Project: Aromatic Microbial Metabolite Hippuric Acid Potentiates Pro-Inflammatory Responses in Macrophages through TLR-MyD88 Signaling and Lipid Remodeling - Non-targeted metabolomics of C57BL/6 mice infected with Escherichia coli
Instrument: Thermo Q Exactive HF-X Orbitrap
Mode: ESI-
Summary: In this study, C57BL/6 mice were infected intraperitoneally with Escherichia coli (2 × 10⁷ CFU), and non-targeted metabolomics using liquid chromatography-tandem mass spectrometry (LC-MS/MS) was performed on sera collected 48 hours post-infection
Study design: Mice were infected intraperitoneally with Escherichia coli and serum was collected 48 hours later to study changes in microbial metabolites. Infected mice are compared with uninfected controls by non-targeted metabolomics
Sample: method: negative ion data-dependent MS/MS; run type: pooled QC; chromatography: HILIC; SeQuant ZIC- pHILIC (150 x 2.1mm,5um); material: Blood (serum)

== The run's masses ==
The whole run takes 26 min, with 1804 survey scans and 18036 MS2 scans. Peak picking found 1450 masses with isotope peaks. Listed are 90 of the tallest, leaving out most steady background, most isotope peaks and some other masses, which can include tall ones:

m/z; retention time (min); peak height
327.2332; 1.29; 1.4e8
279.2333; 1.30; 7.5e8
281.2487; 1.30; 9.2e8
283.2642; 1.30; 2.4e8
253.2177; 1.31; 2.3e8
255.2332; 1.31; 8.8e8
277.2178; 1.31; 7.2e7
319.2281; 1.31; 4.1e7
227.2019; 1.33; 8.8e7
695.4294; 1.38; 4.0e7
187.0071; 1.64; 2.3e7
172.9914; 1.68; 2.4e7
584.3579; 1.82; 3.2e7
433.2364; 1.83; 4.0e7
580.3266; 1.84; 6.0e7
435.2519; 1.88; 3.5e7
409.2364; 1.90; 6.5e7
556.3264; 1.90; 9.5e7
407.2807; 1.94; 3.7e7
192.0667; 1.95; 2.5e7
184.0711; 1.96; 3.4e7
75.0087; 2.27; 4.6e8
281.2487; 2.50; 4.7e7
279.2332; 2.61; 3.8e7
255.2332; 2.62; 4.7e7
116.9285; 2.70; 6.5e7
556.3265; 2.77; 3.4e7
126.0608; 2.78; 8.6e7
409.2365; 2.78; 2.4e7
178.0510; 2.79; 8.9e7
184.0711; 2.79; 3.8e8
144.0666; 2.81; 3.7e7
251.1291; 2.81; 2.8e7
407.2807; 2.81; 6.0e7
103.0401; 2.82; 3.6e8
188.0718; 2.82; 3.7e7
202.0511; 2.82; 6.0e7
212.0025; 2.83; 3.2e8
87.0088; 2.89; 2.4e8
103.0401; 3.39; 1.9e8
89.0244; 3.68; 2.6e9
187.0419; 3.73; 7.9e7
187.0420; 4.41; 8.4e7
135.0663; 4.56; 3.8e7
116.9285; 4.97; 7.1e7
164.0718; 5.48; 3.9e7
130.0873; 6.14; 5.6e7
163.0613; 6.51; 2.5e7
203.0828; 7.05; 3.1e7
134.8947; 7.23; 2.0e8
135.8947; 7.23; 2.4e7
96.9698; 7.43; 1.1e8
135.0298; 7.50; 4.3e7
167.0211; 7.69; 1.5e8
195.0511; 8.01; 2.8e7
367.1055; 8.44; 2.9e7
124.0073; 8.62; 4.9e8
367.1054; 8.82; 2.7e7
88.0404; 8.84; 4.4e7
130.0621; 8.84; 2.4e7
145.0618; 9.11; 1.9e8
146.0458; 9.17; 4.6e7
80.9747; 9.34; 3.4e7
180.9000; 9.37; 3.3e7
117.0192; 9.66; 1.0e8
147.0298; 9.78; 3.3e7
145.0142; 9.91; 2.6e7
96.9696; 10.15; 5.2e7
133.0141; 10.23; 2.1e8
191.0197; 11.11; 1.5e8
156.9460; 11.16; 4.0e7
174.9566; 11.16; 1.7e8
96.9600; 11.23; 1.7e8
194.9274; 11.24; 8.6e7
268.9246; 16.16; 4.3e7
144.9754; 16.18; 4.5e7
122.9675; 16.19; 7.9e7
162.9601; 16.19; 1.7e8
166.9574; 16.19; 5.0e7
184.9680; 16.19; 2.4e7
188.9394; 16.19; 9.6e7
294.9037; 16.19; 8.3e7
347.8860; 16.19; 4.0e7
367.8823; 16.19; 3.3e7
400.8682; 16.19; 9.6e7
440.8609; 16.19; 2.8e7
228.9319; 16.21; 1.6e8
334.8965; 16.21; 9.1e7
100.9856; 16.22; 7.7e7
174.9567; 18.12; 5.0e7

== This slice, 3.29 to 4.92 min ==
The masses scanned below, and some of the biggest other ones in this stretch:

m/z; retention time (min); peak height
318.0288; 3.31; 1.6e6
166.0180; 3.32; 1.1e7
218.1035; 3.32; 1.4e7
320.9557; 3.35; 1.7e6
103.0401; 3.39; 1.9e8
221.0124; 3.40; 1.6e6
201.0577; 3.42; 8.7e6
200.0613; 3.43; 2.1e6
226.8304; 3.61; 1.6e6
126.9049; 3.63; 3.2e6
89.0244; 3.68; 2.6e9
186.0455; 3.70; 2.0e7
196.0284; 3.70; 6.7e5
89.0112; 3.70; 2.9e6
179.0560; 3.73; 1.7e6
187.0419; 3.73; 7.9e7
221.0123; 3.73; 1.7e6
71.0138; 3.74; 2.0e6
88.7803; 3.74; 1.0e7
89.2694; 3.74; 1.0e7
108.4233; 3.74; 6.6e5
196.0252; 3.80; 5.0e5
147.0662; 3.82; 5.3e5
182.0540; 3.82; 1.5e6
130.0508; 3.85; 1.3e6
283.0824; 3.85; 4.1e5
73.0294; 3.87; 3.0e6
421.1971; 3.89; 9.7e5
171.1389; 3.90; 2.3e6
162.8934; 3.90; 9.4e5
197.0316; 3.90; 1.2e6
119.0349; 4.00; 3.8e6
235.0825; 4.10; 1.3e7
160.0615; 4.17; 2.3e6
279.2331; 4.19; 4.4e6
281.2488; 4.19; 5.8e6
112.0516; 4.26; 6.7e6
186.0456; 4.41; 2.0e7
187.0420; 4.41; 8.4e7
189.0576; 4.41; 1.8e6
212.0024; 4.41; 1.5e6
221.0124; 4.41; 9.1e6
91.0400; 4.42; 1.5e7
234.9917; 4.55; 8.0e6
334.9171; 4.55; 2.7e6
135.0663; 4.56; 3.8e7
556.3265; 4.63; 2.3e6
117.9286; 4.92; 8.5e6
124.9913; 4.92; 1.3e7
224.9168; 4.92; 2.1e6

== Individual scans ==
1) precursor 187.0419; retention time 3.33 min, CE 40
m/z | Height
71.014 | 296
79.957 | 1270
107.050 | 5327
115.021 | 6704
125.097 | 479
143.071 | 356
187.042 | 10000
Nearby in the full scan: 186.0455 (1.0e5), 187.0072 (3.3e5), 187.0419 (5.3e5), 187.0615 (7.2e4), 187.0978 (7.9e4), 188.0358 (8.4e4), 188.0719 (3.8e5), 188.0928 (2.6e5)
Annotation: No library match. No formula scored well.

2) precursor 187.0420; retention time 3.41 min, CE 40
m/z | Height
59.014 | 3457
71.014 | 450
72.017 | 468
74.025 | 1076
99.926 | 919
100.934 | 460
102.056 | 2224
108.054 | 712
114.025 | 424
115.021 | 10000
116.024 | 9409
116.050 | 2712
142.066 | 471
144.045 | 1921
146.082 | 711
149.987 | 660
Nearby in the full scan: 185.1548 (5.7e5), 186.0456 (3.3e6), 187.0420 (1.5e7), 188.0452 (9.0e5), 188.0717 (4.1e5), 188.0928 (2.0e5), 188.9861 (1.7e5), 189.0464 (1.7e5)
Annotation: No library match. No formula scored well.

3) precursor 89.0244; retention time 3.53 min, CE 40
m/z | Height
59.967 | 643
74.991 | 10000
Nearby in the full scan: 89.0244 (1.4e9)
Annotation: Tentative composition C3H5O3-. Some main peaks are unassigned, so the spectrum may be mixed.

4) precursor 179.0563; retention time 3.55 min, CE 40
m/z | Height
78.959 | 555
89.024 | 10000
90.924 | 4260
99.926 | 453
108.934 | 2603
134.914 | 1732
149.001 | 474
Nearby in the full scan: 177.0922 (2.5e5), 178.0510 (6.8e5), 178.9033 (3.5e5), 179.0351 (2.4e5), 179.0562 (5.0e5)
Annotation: Ion formula C6H11O6-; adduct and structure open.
Peaks: 89.024 = C3H5O3- (loss of C3H6O3)

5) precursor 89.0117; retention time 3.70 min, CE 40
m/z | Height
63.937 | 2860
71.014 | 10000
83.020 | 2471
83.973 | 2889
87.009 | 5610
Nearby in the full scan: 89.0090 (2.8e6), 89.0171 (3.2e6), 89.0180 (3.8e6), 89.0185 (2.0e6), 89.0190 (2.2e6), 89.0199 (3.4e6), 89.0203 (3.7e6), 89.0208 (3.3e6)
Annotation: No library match. No formula scored well. The spectrum may be mixed.

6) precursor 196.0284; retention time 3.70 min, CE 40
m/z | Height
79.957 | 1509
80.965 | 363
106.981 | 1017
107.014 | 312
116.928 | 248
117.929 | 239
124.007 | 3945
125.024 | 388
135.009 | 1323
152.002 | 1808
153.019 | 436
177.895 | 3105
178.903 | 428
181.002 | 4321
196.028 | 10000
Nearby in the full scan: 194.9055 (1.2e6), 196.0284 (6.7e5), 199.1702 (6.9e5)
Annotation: Likely formula C5H11NO5S ([M-H]-, ion C5H10NO5S-).

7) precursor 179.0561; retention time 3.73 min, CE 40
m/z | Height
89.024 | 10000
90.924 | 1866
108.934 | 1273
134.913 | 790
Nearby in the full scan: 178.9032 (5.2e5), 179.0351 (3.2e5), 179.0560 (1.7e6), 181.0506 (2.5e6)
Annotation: Ion formula C6H11O6-; adduct and structure open.
Peaks: 89.024 = C3H5O3- (loss of C3H6O3)

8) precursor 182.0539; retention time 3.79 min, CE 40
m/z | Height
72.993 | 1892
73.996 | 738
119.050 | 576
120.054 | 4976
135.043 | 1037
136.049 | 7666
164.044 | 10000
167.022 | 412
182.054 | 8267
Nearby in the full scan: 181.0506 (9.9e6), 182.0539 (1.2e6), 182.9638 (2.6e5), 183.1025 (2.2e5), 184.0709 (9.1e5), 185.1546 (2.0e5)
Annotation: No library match. No formula scored well. Mass differences fit H2O to 164.044, CH2O2 to 136.049.

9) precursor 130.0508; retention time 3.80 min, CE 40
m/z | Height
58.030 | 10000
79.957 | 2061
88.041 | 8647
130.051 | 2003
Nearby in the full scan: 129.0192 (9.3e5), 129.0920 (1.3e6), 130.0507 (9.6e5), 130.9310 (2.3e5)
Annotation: Ion formula C5H8NO3-; adduct and structure open.
Peaks: 130.051 = precursor | 88.041 = C3H6NO2- (loss of C2H2O) | 58.030 = C2H4NO- (loss of C3H4O2)

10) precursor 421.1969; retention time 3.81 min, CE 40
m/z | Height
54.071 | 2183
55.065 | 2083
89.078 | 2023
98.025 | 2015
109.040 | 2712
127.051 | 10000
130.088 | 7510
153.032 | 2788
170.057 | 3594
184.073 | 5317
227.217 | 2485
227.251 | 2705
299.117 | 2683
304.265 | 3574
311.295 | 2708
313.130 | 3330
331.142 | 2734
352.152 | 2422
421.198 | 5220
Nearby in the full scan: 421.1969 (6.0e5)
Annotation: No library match. No formula scored well.

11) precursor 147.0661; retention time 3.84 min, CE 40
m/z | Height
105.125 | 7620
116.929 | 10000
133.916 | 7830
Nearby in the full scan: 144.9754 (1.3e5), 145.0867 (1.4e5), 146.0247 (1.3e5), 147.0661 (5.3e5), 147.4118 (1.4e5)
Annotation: Tentative composition C6H11O4-. Some main peaks are unassigned, so the spectrum may be mixed.

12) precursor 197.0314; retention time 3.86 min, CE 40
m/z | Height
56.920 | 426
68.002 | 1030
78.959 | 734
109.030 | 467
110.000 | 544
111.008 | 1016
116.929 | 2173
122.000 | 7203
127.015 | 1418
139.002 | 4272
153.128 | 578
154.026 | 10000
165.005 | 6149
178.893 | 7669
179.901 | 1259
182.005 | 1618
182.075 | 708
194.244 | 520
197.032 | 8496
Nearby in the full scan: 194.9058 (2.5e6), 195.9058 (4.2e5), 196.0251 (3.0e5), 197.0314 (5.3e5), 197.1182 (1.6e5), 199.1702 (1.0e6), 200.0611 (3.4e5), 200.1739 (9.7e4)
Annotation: Likely formula C6H6N4O4 ([M-H]-, ion C6H5N4O4-).
Ranked candidates for C6H6N4O4 [M-H]-: 0.07 1-methoxy-7,9-dihydro-3H-purine-2,6,8-trione, COn1c(=O)[nH]c2[nH]c(=O)[nH]c2c1=O | 0.05 9-methoxy-3,7-dihydropurine-2,6,8-trione, COn1c(=O)[nH]c2c(=O)[nH]c(=O)[nH]c21 | 0.88 something else
Peaks: 197.032 = precursor | 154.026 = C5H4N3O3- (loss of HNCO) | 139.002 = C4HN3O3-• | 127.015 = C4H3N2O3- (loss of C2H2N2O) | 122.000 = C4N3O2- (loss of C2H5NO2) | 110.000 = C3N3O2- (loss of C3H5NO2) | 68.002 = C2N2O-•

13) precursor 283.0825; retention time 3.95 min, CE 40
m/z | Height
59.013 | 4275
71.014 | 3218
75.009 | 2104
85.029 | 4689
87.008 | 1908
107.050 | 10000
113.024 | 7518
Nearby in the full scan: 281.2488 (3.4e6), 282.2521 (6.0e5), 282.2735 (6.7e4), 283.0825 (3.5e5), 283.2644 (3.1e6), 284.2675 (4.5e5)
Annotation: Tentative: P-cresol glucuronide (C13H16O7, [M-H]-), c1(C)ccc(OC2OC(C(=O)O)C(O)C(O)C2O)cc1, or a close isomer. (Organic oxygen compounds / Organooxygen compounds).
Peaks: 113.024 = C5H5O3- | 107.050 = C7H7O- | 87.008 = C3H3O3- | 85.029 = C4H5O2- | 75.009 = C2H3O3- | 71.014 = C3H3O2- | 59.013 = C2H3O2-

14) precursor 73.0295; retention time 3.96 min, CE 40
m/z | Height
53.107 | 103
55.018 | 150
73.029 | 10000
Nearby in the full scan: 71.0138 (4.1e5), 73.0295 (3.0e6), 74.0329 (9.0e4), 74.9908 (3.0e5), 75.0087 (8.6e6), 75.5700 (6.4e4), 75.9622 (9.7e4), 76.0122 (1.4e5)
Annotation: Ion formula C3H5O2-; adduct and structure open. May be an in-source fragment.
Peaks: 73.029 = precursor | 55.018 = C3H3O- (loss of H2O)

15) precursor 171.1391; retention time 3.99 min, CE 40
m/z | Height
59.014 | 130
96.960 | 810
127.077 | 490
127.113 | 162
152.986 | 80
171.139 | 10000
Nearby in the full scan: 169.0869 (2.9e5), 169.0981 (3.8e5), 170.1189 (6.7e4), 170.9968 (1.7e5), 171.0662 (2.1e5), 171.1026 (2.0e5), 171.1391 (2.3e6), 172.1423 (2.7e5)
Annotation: Likely formula C10H20O2 ([M-H]-, ion C10H19O2-).

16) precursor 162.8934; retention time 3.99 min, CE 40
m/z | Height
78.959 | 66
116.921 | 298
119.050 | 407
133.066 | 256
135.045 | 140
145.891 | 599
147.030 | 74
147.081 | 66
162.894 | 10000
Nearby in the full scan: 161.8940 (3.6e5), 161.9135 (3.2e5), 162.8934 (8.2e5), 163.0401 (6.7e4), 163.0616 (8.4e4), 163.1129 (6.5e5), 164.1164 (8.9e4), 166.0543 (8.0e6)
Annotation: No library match. No formula scored well.

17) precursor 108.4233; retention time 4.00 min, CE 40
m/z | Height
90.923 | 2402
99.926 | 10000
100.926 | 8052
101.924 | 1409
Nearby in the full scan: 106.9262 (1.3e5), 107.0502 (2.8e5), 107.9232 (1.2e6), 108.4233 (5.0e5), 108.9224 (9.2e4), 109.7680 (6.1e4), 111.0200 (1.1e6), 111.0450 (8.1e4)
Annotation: Likely inorganic or metal-containing ion.

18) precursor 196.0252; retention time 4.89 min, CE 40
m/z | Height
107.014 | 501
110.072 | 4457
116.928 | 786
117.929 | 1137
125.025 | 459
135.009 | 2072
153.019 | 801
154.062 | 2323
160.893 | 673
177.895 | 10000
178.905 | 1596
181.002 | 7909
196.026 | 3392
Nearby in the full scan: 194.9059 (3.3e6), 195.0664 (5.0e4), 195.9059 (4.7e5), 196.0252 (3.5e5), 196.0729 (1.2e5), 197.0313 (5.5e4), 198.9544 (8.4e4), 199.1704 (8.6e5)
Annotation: Ion formula C8H6NO5-; adduct and structure open. The spectrum may be mixed.

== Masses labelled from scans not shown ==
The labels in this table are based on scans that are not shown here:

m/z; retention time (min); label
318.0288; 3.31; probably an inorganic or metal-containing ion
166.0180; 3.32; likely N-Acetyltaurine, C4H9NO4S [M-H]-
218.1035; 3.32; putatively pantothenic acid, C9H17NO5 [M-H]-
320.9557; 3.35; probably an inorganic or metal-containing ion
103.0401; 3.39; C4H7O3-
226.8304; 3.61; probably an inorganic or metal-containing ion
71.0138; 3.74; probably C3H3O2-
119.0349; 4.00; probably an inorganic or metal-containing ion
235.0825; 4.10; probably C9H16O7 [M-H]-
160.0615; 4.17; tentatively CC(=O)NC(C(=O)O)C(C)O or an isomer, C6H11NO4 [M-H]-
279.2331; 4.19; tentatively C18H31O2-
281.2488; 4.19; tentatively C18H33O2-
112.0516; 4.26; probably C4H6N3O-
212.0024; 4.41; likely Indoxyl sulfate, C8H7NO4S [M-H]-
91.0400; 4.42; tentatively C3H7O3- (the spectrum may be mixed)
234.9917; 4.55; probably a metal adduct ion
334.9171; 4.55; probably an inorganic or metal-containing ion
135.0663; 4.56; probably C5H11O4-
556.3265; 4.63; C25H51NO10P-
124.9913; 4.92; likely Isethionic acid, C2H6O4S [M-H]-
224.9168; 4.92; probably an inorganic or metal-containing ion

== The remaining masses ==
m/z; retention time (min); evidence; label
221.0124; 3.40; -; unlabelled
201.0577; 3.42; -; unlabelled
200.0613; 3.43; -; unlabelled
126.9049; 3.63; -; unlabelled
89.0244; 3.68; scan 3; tentatively C3H5O3- (the spectrum may be mixed)
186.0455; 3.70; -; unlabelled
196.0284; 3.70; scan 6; probably C5H11NO5S [M-H]-
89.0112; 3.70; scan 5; unlabelled
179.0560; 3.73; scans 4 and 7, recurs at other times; C6H11O6- (perhaps background, or a peak's tail)
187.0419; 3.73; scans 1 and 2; unlabelled
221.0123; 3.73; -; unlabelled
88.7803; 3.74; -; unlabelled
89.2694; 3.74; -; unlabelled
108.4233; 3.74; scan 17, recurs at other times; probably an inorganic or metal-containing ion (perhaps background, or a peak's tail)
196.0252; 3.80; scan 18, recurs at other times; probably C8H6NO5- (the spectrum may be mixed) (perhaps background, or a peak's tail)
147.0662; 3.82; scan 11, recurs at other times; tentatively C6H11O4- (the spectrum may be mixed) (perhaps background, or a peak's tail)
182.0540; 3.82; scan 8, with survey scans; probably an isotope peak of 181.0506
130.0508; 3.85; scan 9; C5H8NO3-
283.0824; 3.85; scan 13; tentatively P-cresol glucuronide or an isomer, C13H16O7 [M-H]-
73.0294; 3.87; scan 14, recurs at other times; probably C3H5O2- (perhaps background, or a peak's tail)
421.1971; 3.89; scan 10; unlabelled
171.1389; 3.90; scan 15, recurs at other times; probably C10H20O2 [M-H]- (perhaps background, or a peak's tail)
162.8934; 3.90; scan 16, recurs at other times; unlabelled (perhaps background, or a peak's tail)
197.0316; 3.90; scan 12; probably C6H6N4O4 [M-H]-
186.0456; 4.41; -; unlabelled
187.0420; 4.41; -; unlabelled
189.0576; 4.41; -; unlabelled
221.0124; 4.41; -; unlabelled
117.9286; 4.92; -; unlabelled